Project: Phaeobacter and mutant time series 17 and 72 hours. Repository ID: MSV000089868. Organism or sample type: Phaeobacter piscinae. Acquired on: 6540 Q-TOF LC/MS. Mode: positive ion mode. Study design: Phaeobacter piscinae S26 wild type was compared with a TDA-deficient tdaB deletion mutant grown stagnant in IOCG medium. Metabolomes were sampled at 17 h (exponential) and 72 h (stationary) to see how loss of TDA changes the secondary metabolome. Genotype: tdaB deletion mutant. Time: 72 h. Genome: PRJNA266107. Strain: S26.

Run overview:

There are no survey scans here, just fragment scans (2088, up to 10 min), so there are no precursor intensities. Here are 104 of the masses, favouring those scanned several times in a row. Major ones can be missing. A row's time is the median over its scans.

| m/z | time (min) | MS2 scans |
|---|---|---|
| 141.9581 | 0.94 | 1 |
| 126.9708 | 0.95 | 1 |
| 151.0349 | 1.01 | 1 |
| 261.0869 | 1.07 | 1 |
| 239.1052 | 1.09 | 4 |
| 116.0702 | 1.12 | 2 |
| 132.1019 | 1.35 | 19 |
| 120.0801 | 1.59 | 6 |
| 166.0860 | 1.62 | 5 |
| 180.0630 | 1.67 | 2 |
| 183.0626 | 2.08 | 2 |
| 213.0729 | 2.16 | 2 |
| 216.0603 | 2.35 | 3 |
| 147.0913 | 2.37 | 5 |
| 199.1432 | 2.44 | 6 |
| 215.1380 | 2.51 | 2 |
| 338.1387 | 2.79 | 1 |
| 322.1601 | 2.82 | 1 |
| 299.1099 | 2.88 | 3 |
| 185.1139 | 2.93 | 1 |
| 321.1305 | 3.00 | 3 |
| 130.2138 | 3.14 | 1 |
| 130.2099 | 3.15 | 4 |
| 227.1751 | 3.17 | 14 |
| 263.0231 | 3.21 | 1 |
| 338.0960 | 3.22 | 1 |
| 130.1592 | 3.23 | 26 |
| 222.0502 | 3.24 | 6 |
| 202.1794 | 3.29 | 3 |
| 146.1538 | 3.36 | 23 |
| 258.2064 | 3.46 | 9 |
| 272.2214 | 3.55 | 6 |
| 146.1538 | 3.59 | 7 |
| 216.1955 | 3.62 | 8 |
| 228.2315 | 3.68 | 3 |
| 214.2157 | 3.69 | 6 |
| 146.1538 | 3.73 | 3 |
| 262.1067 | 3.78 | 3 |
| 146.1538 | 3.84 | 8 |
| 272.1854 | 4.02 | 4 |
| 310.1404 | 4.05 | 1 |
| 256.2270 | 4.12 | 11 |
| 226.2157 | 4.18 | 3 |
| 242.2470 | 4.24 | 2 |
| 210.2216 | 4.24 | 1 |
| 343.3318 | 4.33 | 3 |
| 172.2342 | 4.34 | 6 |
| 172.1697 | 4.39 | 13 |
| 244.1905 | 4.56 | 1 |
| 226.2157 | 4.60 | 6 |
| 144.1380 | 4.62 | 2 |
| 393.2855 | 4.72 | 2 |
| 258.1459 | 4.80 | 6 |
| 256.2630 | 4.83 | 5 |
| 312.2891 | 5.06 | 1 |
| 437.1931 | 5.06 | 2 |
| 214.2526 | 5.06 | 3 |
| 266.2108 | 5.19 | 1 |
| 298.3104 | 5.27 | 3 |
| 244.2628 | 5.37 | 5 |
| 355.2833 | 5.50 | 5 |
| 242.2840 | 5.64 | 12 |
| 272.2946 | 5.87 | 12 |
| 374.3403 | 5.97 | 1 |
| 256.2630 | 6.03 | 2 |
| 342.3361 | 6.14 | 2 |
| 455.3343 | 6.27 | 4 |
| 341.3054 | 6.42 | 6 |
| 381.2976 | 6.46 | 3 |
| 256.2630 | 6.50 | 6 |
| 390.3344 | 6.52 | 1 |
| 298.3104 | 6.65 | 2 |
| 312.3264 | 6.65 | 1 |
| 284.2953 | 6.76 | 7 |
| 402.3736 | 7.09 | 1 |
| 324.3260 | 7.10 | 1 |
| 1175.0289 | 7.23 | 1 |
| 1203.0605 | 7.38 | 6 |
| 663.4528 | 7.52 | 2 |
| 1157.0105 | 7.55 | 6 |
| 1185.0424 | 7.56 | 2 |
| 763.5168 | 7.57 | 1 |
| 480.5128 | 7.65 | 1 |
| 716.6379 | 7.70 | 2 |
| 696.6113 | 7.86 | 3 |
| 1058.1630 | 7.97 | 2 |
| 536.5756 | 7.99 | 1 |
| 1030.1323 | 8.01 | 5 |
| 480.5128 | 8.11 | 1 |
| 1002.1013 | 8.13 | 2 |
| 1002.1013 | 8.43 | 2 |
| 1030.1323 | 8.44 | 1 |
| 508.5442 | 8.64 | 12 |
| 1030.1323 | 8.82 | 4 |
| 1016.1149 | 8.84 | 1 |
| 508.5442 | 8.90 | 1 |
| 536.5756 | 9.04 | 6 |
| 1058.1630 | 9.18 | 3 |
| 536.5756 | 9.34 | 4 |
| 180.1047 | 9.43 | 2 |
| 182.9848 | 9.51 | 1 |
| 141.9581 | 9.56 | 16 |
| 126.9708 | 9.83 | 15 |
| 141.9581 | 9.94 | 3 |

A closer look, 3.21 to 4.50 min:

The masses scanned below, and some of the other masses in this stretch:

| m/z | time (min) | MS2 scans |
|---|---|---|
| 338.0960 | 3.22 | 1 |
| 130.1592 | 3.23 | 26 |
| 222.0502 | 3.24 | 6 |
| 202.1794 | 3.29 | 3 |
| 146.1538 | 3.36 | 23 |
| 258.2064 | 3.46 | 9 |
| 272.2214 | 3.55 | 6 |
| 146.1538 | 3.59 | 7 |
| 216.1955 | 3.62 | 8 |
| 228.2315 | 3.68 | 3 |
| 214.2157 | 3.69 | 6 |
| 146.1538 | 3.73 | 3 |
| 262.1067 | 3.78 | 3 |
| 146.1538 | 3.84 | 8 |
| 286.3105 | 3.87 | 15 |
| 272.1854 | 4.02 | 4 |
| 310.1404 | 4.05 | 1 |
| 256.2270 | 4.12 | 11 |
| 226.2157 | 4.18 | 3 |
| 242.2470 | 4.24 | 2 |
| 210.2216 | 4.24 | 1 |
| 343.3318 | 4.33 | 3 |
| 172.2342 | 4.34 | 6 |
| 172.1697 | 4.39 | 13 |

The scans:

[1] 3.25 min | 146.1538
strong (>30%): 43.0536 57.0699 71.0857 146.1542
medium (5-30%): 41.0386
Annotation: Composition C8H20NO+; not identified further. Class: Organonitrogen compounds.
Assigned peaks:
  146.1542 = C8H20NO+ (precursor)
  71.0857 = C5H11+ (loss of C3H9NO)
  57.0699 = C4H9+ (loss of C4H11NO)
  43.0536 = C3H7+ (loss of C5H13NO)
  41.0386 = C3H5+

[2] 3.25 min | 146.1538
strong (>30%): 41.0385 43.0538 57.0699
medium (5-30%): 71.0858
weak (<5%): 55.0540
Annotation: Composition C8H20NO+; not identified further. Class: Organonitrogen compounds.
Assigned peaks:
  71.0858 = C5H11+ (loss of C3H9NO)
  57.0699 = C4H9+ (loss of C4H11NO)
  43.0538 = C3H7+ (loss of C5H13NO)
  41.0385 = C3H5+

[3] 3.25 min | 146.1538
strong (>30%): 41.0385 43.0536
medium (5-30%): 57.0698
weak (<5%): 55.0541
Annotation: Composition C8H20NO+; not identified further.
Assigned peaks:
  57.0698 = C4H9+ (loss of C4H11NO)
  43.0536 = C3H7+ (loss of C5H13NO)
  41.0385 = C3H5+

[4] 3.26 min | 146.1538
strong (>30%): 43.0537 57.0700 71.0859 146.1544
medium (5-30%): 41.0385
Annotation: Composition C8H20NO+; not identified further. Class: Organonitrogen compounds.
Assigned peaks:
  146.1544 = C8H20NO+ (precursor)
  71.0859 = C5H11+ (loss of C3H9NO)
  57.0700 = C4H9+ (loss of C4H11NO)
  43.0537 = C3H7+ (loss of C5H13NO)
  41.0385 = C3H5+

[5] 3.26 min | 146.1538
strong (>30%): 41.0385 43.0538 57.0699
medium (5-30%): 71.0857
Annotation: Composition C8H20NO+; not identified further. Class: Organonitrogen compounds.
Assigned peaks:
  71.0857 = C5H11+ (loss of C3H9NO)
  57.0699 = C4H9+ (loss of C4H11NO)
  43.0538 = C3H7+ (loss of C5H13NO)
  41.0385 = C3H5+

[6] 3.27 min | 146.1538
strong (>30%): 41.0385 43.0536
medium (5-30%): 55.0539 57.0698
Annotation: Composition C8H20NO+; not identified further.
Assigned peaks:
  57.0698 = C4H9+ (loss of C4H11NO)
  55.0539 = C4H7+
  43.0536 = C3H7+ (loss of C5H13NO)
  41.0385 = C3H5+

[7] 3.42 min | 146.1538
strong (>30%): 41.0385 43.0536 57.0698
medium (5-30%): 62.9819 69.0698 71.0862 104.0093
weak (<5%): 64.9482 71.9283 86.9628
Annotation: Composition C8H20NO+; not identified further. Class: Organonitrogen compounds.
Assigned peaks:
  71.0862 = C5H11+ (loss of C3H9NO)
  69.0698 = C5H9+
  57.0698 = C4H9+ (loss of C4H11NO)
  43.0536 = C3H7+ (loss of C5H13NO)
  41.0385 = C3H5+

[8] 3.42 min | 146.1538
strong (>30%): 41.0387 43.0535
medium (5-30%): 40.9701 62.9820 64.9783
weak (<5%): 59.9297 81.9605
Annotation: Composition C8H20NO+; not identified further.
Assigned peaks:
  43.0535 = C3H7+ (loss of C5H13NO)
  41.0387 = C3H5+

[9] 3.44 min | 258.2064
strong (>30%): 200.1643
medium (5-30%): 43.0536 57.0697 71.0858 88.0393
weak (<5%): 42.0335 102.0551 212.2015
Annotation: Likely formula C14H27NO3 ([M+H]+, ion C14H28NO3+).
Assigned peaks:
  212.2015 = C13H26NO+ (loss of CH2O2)
  200.1643 = C11H22NO2+ (loss of C3H6O)
  102.0551 = C4H8NO2+ (loss of C10H20O)
  88.0393 = C3H6NO2+ (loss of C11H22O)
  71.0858 = C5H11+ (loss of C9H17NO3)
  57.0697 = C4H9+
  43.0536 = C3H7+

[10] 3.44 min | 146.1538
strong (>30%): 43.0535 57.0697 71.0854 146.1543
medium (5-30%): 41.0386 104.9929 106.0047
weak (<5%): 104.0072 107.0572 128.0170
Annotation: Composition C8H20NO+; not identified further. Class: Organonitrogen compounds.
Assigned peaks:
  146.1543 = C8H20NO+ (precursor)
  71.0854 = C5H11+ (loss of C3H9NO)
  57.0697 = C4H9+ (loss of C4H11NO)
  43.0535 = C3H7+ (loss of C5H13NO)
  41.0386 = C3H5+

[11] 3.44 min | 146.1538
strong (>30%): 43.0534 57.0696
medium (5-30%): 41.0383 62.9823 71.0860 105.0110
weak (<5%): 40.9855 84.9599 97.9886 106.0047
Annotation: Composition C8H20NO+; not identified further. Class: Organonitrogen compounds.
Assigned peaks:
  71.0860 = C5H11+ (loss of C3H9NO)
  57.0696 = C4H9+ (loss of C4H11NO)
  43.0534 = C3H7+ (loss of C5H13NO)
  41.0383 = C3H5+

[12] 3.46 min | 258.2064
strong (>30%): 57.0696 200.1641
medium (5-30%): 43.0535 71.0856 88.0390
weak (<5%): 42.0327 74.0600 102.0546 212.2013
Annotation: Likely formula C14H27NO3 ([M+H]+, ion C14H28NO3+).
Assigned peaks:
  200.1641 = C11H22NO2+ (loss of C3H6O)
  102.0546 = C4H8NO2+ (loss of C10H20O)
  88.0390 = C3H6NO2+ (loss of C11H22O)
  71.0856 = C5H11+ (loss of C9H17NO3)
  57.0696 = C4H9+
  43.0535 = C3H7+
  42.0327 = C2H4N+

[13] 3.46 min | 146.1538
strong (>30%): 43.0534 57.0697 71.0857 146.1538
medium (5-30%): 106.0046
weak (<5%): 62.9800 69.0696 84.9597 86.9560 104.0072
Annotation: Composition C8H20NO+; not identified further. Class: Organonitrogen compounds.
Assigned peaks:
  146.1538 = C8H20NO+ (precursor)
  71.0857 = C5H11+ (loss of C3H9NO)
  57.0697 = C4H9+ (loss of C4H11NO)
  43.0534 = C3H7+ (loss of C5H13NO)

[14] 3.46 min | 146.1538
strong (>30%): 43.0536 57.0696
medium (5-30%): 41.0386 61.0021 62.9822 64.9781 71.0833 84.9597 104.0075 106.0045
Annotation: Composition C8H20NO+; not identified further. Class: Organonitrogen compounds.
Assigned peaks:
  57.0696 = C4H9+ (loss of C4H11NO)
  43.0536 = C3H7+ (loss of C5H13NO)
  41.0386 = C3H5+

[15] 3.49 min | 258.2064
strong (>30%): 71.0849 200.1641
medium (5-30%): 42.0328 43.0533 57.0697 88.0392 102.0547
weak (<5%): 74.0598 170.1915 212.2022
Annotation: Likely formula C14H27NO3 ([M+H]+, ion C14H28NO3+).
Assigned peaks:
  200.1641 = C11H22NO2+ (loss of C3H6O)
  102.0547 = C4H8NO2+ (loss of C10H20O)
  88.0392 = C3H6NO2+ (loss of C11H22O)
  71.0849 = C5H11+ (loss of C9H17NO3)
  57.0697 = C4H9+
  43.0533 = C3H7+
  42.0328 = C2H4N+

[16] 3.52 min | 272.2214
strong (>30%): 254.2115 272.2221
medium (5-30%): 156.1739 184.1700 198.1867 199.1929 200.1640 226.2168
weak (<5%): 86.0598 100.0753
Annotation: Composition C15H30NO3+; not identified further.
Assigned peaks:
  272.2221 = C15H30NO3+ (precursor)
  254.2115 = C15H28NO2+ (loss of H2O)
  226.2168 = C14H28NO+ (loss of CH2O2)
  200.1640 = C11H22NO2+ (loss of C4H8O)
  184.1700 = C11H22NO+ (loss of C4H8O2)
  156.1739 = C10H22N+ (loss of C5H8O3)
  100.0753 = C5H10NO+ (loss of C10H20O2)
  86.0598 = C4H8NO+ (loss of C11H22O2)

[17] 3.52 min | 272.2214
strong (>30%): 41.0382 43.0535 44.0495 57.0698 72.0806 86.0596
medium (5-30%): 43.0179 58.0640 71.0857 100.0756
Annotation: Likely formula C15H29NO3 ([M+H]+, ion C15H30NO3+).
Assigned peaks:
  100.0756 = C5H10NO+ (loss of C10H20O2)
  86.0596 = C4H8NO+ (loss of C11H22O2)
  72.0806 = C4H10N+
  71.0857 = C5H11+
  58.0640 = C3H8N+
  57.0698 = C4H9+
  44.0495 = C2H6N+
  43.0535 = C3H7+
  43.0179 = C2H3O+
  41.0382 = C3H5+

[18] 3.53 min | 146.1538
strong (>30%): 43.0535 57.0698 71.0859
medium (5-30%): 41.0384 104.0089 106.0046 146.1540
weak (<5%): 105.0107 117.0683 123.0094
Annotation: Composition C8H20NO+; not identified further. Class: Organonitrogen compounds.
Assigned peaks:
  146.1540 = C8H20NO+ (precursor)
  71.0859 = C5H11+ (loss of C3H9NO)
  57.0698 = C4H9+ (loss of C4H11NO)
  43.0535 = C3H7+ (loss of C5H13NO)
  41.0384 = C3H5+

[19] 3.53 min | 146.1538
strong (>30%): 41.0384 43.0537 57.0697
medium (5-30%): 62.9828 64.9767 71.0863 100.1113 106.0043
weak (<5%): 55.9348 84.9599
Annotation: Likely formula C8H19NO ([M+H]+, ion C8H20NO+). Class: Organonitrogen compounds.
Assigned peaks:
  100.1113 = C6H14N+ (loss of C2H6O)
  71.0863 = C5H11+ (loss of C3H9NO)
  57.0697 = C4H9+ (loss of C4H11NO)
  43.0537 = C3H7+ (loss of C5H13NO)
  41.0384 = C3H5+
Ranked candidates for C8H19NO [M+H]+:
  N-octylhydroxylamine, CCCCCCCCNO, p=9%
  O-octylhydroxylamine, CCCCCCCCON, p=8%
  none of these, p=83%

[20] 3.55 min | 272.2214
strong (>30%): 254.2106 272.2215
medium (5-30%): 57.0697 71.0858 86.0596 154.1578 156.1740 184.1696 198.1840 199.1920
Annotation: Composition C15H30NO3+; not identified further.
Assigned peaks:
  272.2215 = C15H30NO3+ (precursor)
  254.2106 = C15H28NO2+ (loss of H2O)
  198.1840 = C12H24NO+ (loss of C3H6O2)
  184.1696 = C11H22NO+ (loss of C4H8O2)
  156.1740 = C10H22N+ (loss of C5H8O3)
  154.1578 = C10H20N+ (loss of C5H10O3)
  86.0596 = C4H8NO+ (loss of C11H22O2)
  71.0858 = C5H11+
  57.0697 = C4H9+

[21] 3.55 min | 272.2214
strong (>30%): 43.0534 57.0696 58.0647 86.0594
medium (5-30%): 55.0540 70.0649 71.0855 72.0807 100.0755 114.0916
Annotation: Likely formula C15H29NO3 ([M+H]+, ion C15H30NO3+).
Assigned peaks:
  114.0916 = C6H12NO+ (loss of C9H18O2)
  100.0755 = C5H10NO+ (loss of C10H20O2)
  86.0594 = C4H8NO+ (loss of C11H22O2)
  72.0807 = C4H10N+
  71.0855 = C5H11+
  70.0649 = C4H8N+
  58.0647 = C3H8N+
  57.0696 = C4H9+
  55.0540 = C4H7+
  43.0534 = C3H7+

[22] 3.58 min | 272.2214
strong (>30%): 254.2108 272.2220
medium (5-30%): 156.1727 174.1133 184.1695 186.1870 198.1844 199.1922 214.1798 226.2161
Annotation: Composition C15H30NO3+; not identified further.
Assigned peaks:
  272.2220 = C15H30NO3+ (precursor)
  254.2108 = C15H28NO2+ (loss of H2O)
  226.2161 = C14H28NO+ (loss of CH2O2)
  214.1798 = C12H24NO2+ (loss of C3H6O)
  198.1844 = C12H24NO+ (loss of C3H6O2)
  184.1695 = C11H22NO+ (loss of C4H8O2)
  174.1133 = C8H16NO3+ (loss of C7H14)

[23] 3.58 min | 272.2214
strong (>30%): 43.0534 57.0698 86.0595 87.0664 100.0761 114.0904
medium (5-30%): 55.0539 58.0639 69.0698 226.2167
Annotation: Likely formula C15H29NO3 ([M+H]+, ion C15H30NO3+).
Assigned peaks:
  226.2167 = C14H28NO+ (loss of CH2O2)
  114.0904 = C6H12NO+ (loss of C9H18O2)
  100.0761 = C5H10NO+ (loss of C10H20O2)
  86.0595 = C4H8NO+ (loss of C11H22O2)
  69.0698 = C5H9+
  57.0698 = C4H9+
  55.0539 = C4H7+
  43.0534 = C3H7+

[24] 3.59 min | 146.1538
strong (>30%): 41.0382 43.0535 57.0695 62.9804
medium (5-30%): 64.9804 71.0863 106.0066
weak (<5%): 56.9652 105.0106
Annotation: Composition C8H20NO+; not identified further. Class: Organonitrogen compounds.
Assigned peaks:
  71.0863 = C5H11+ (loss of C3H9NO)
  57.0695 = C4H9+ (loss of C4H11NO)
  43.0535 = C3H7+ (loss of C5H13NO)
  41.0382 = C3H5+

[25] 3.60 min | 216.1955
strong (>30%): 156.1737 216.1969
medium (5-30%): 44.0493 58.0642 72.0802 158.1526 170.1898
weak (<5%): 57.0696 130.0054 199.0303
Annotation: Likely formula C12H25NO2 ([M+H]+, ion C12H26NO2+).
Assigned peaks:
  216.1969 = C12H26NO2+ (precursor)
  170.1898 = C11H24N+ (loss of CH2O2)
  156.1737 = C10H22N+ (loss of C2H4O2)
  72.0802 = C4H10N+ (loss of C8H16O2)
  58.0642 = C3H8N+ (loss of C9H18O2)
  57.0696 = C4H9+ (loss of C8H17NO2)
  44.0493 = C2H6N+ (loss of C10H20O2)

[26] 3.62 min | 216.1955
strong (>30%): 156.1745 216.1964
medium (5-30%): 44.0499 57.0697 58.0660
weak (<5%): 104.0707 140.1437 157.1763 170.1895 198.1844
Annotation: Likely formula C12H25NO2 ([M+H]+, ion C12H26NO2+).
Assigned peaks:
  216.1964 = C12H26NO2+ (precursor)
  198.1844 = C12H24NO+ (loss of H2O)
  170.1895 = C11H24N+ (loss of CH2O2)
  156.1745 = C10H22N+ (loss of C2H4O2)
  140.1437 = C9H18N+ (loss of C3H8O2)
  104.0707 = C4H10NO2+ (loss of C8H16)
  58.0660 = C3H8N+ (loss of C9H18O2)
  57.0697 = C4H9+ (loss of C8H17NO2)
  44.0499 = C2H6N+ (loss of C10H20O2)
Ranked candidates for C12H25NO2 [M+H]+:
  methyl (2S)-2-(octylamino)propanoate, CCCCCCCCNC(C)C(=O)OC, p=12%
  3-(octylamino)butanoic acid, CCCCCCCCNC(C)CC(=O)O, p=4%
  none of these, p=84%

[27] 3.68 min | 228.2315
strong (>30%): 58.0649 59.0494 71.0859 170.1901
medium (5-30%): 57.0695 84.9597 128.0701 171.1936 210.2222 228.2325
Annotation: Likely formula C14H29NO ([M+H]+, ion C14H30NO+).
Assigned peaks:
  228.2325 = C14H30NO+ (precursor)
  210.2222 = C14H28N+ (loss of H2O)
  170.1901 = C11H24N+ (loss of C3H6O)
  71.0859 = C5H11+ (loss of C9H19NO)
  59.0494 = C3H7O+ (loss of C11H23N)
  58.0649 = C3H8N+ (loss of C11H22O)
  57.0695 = C4H9+ (loss of C10H21NO)

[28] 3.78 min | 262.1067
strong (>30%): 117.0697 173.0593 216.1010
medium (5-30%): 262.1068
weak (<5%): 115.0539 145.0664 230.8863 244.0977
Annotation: Likely formula C14H15NO4 ([M+H]+, ion C14H16NO4+). Class: Carboxylic acids and derivatives.
Assigned peaks:
  262.1068 = C14H16NO4+ (precursor)
  216.1010 = C13H14NO2+ (loss of CH2O2)
  173.0593 = C11H9O2+ (loss of C3H7NO2)
  117.0697 = C9H9+ (loss of C5H7NO4)
  115.0539 = C9H7+ (loss of C5H9NO4)
Ranked candidates for C14H15NO4 [M+H]+:
  Cc1cc2cc(C(=O)NC(C)C(=O)O)oc2cc1C, p=13%
  Cc1c(C(=O)NC(C)C(=O)O)oc2c(C)cccc12, p=8%
  none of these, p=79%

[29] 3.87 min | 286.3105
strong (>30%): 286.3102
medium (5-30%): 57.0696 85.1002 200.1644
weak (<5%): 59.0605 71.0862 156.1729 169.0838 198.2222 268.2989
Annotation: Ion formula probably C18H40NO+.
Assigned peaks:
  286.3102 = C18H40NO+ (precursor)
  268.2989 = C18H38N+ (loss of H2O)
  198.2222 = C13H28N+ (loss of C5H12O)
  85.1002 = C6H13+
  71.0862 = C5H11+
  57.0696 = C4H9+
Ranked candidates for C18H39NO [M+H]+:
  4-(tetradecylamino)butan-2-ol, CCCCCCCCCCCCCCNCCC(C)O, p=10%
  2-hexadecoxyethanamine, CCCCCCCCCCCCCCCCOCCN, p=5%
  none of these, p=85%

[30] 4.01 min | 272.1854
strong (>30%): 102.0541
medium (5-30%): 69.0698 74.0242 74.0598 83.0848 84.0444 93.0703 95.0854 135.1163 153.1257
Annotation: [M+H]+ of 3-hydroxy-C10-homoserine lactone (C14H25NO4); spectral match. CCCCCCCC(O)CC(=O)NC1CCOC1=O. Compound class: Organic acids and derivatives / Carboxylic acids and derivatives.
Assigned peaks:
  135.1163 = C10H15+ (loss of C4H11NO4)
  102.0541 = C4H8NO2+ (*NC1CCOC1=O)
  95.0854 = C7H11+ (loss of C7H15NO4)
  93.0703 = C7H9+ (loss of C7H17NO4)
  84.0444 = C4H6NO+ (loss of C10H20O3)
  83.0848 = C6H11+ (loss of C8H15NO4)
  74.0598 = C3H8NO+ (loss of C11H18O3)
  74.0242 = C2H4NO2+ (loss of C12H22O2)
  69.0698 = C5H9+

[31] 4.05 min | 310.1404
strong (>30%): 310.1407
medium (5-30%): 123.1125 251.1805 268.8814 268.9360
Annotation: Appears at about the same time as scan 30, and the two masses fit one molecule, C14H25NO4, as [M+H]+ there and [M+K]+ here. The ion is then C14H25KNO4+.

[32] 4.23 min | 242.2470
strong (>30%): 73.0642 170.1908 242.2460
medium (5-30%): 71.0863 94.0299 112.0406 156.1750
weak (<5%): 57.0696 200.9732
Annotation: Composition C15H32NO+; not identified further.
Assigned peaks:
  242.2460 = C15H32NO+ (precursor)
  170.1908 = C11H24N+ (loss of C4H8O)
  156.1750 = C10H22N+ (loss of C5H10O)
  73.0642 = C4H9O+ (loss of C11H23N)
  71.0863 = C5H11+ (loss of C10H21NO)

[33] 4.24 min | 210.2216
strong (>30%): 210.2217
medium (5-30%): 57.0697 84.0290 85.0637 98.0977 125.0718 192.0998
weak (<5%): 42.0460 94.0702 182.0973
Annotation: Ion formula probably C14H28N+.

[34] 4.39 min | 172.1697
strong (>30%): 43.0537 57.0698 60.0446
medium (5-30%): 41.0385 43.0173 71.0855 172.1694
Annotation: Likely formula C10H21NO ([M+H]+, ion C10H22NO+).
Assigned peaks:
  172.1694 = C10H22NO+ (precursor)
  71.0855 = C5H11+ (loss of C5H11NO)
  60.0446 = C2H6NO+ (loss of C8H16)
  57.0698 = C4H9+ (loss of C6H13NO)
  43.0537 = C3H7+ (loss of C7H15NO)
  43.0173 = C2H3O+ (loss of C8H19N)
  41.0385 = C3H5+ (loss of C7H17NO)
Ranked candidates for C10H21NO [M+H]+:
  N-octylacetamide, CCCCCCCCNC(C)=O, p=33%
  N-(6-methylheptyl)acetamide, CC(=O)NCCCCCC(C)C, p=4%
  none of these, p=63%

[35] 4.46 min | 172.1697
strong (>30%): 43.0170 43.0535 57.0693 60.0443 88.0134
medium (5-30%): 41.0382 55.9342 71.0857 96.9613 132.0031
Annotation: Likely formula C10H21NO ([M+H]+, ion C10H22NO+).
Assigned peaks:
  71.0857 = C5H11+ (loss of C5H11NO)
  60.0443 = C2H6NO+ (loss of C8H16)
  57.0693 = C4H9+ (loss of C6H13NO)
  43.0535 = C3H7+ (loss of C7H15NO)
  43.0170 = C2H3O+ (loss of C8H19N)
  41.0382 = C3H5+ (loss of C7H17NO)
Ranked candidates for C10H21NO [M+H]+:
  N-octylacetamide, CCCCCCCCNC(C)=O, p=33%
  N-(6-methylheptyl)acetamide, CC(=O)NCCCCCC(C)C, p=4%
  none of these, p=63%

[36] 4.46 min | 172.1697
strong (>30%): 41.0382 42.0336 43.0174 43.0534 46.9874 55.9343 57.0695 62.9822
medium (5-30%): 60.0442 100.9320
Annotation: Likely formula C10H21NO ([M+H]+, ion C10H22NO+).
Assigned peaks:
  60.0442 = C2H6NO+ (loss of C8H16)
  57.0695 = C4H9+ (loss of C6H13NO)
  43.0534 = C3H7+ (loss of C7H15NO)
  43.0174 = C2H3O+ (loss of C8H19N)
  42.0336 = C2H4N+ (loss of C8H18O)
  41.0382 = C3H5+ (loss of C7H17NO)
Ranked candidates for C10H21NO [M+H]+:
  N-octylacetamide, CCCCCCCCNC(C)=O, p=20%
  N-(6-methylheptyl)acetamide, CC(=O)NCCCCCC(C)C, p=10%
  none of these, p=70%

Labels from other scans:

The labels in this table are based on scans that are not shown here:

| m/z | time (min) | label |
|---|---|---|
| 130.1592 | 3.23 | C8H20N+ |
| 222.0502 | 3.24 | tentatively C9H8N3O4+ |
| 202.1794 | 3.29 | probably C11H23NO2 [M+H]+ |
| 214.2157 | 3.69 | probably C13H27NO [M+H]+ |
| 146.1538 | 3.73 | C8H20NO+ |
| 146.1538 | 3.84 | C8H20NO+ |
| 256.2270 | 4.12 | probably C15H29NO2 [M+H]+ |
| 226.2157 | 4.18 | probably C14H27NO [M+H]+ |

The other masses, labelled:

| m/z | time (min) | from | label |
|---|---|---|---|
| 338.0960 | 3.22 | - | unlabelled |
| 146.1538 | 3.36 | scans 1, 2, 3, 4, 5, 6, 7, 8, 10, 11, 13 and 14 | C8H20NO+ |
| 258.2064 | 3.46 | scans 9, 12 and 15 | probably C14H27NO3 [M+H]+ |
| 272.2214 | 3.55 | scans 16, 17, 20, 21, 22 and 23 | probably C15H29NO3 [M+H]+ |
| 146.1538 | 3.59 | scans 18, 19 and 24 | probably C8H19NO [M+H]+ |
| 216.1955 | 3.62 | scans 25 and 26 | probably C12H25NO2 [M+H]+ |
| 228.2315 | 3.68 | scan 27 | probably C14H29NO [M+H]+ |
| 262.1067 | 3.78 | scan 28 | probably C14H15NO4 [M+H]+ |
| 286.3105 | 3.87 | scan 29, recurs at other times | tentatively C18H40NO+ (perhaps background, or a peak's tail) |
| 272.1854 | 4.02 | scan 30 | putatively 3-hydroxy-C10-homoserine lactone, C14H25NO4 [M+H]+ |
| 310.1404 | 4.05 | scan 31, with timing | probably [M+K]+ of the molecule that gives 272.1854 (putatively 3-hydroxy-C10-homoserine lactone) |
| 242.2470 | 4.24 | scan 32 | C15H32NO+ |
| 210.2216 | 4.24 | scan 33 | tentatively C14H28N+ |
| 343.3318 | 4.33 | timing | probably [2M+H]+ of the molecule that gives 172.1697 (C10H21NO) |
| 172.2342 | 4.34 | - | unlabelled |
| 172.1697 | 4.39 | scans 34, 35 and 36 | probably C10H21NO [M+H]+ |

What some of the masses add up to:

- At 4.02 min, 2 masses probably come from one molecule, putatively 3-hydroxy-C10-homoserine lactone (C14H25NO4): 272.1854 [M+H]+ and 310.1404 [M+K]+.
- At 4.39 min, 2 masses probably come from one molecule, C10H21NO: 172.1697 [M+H]+ and 343.3318 [2M+H]+.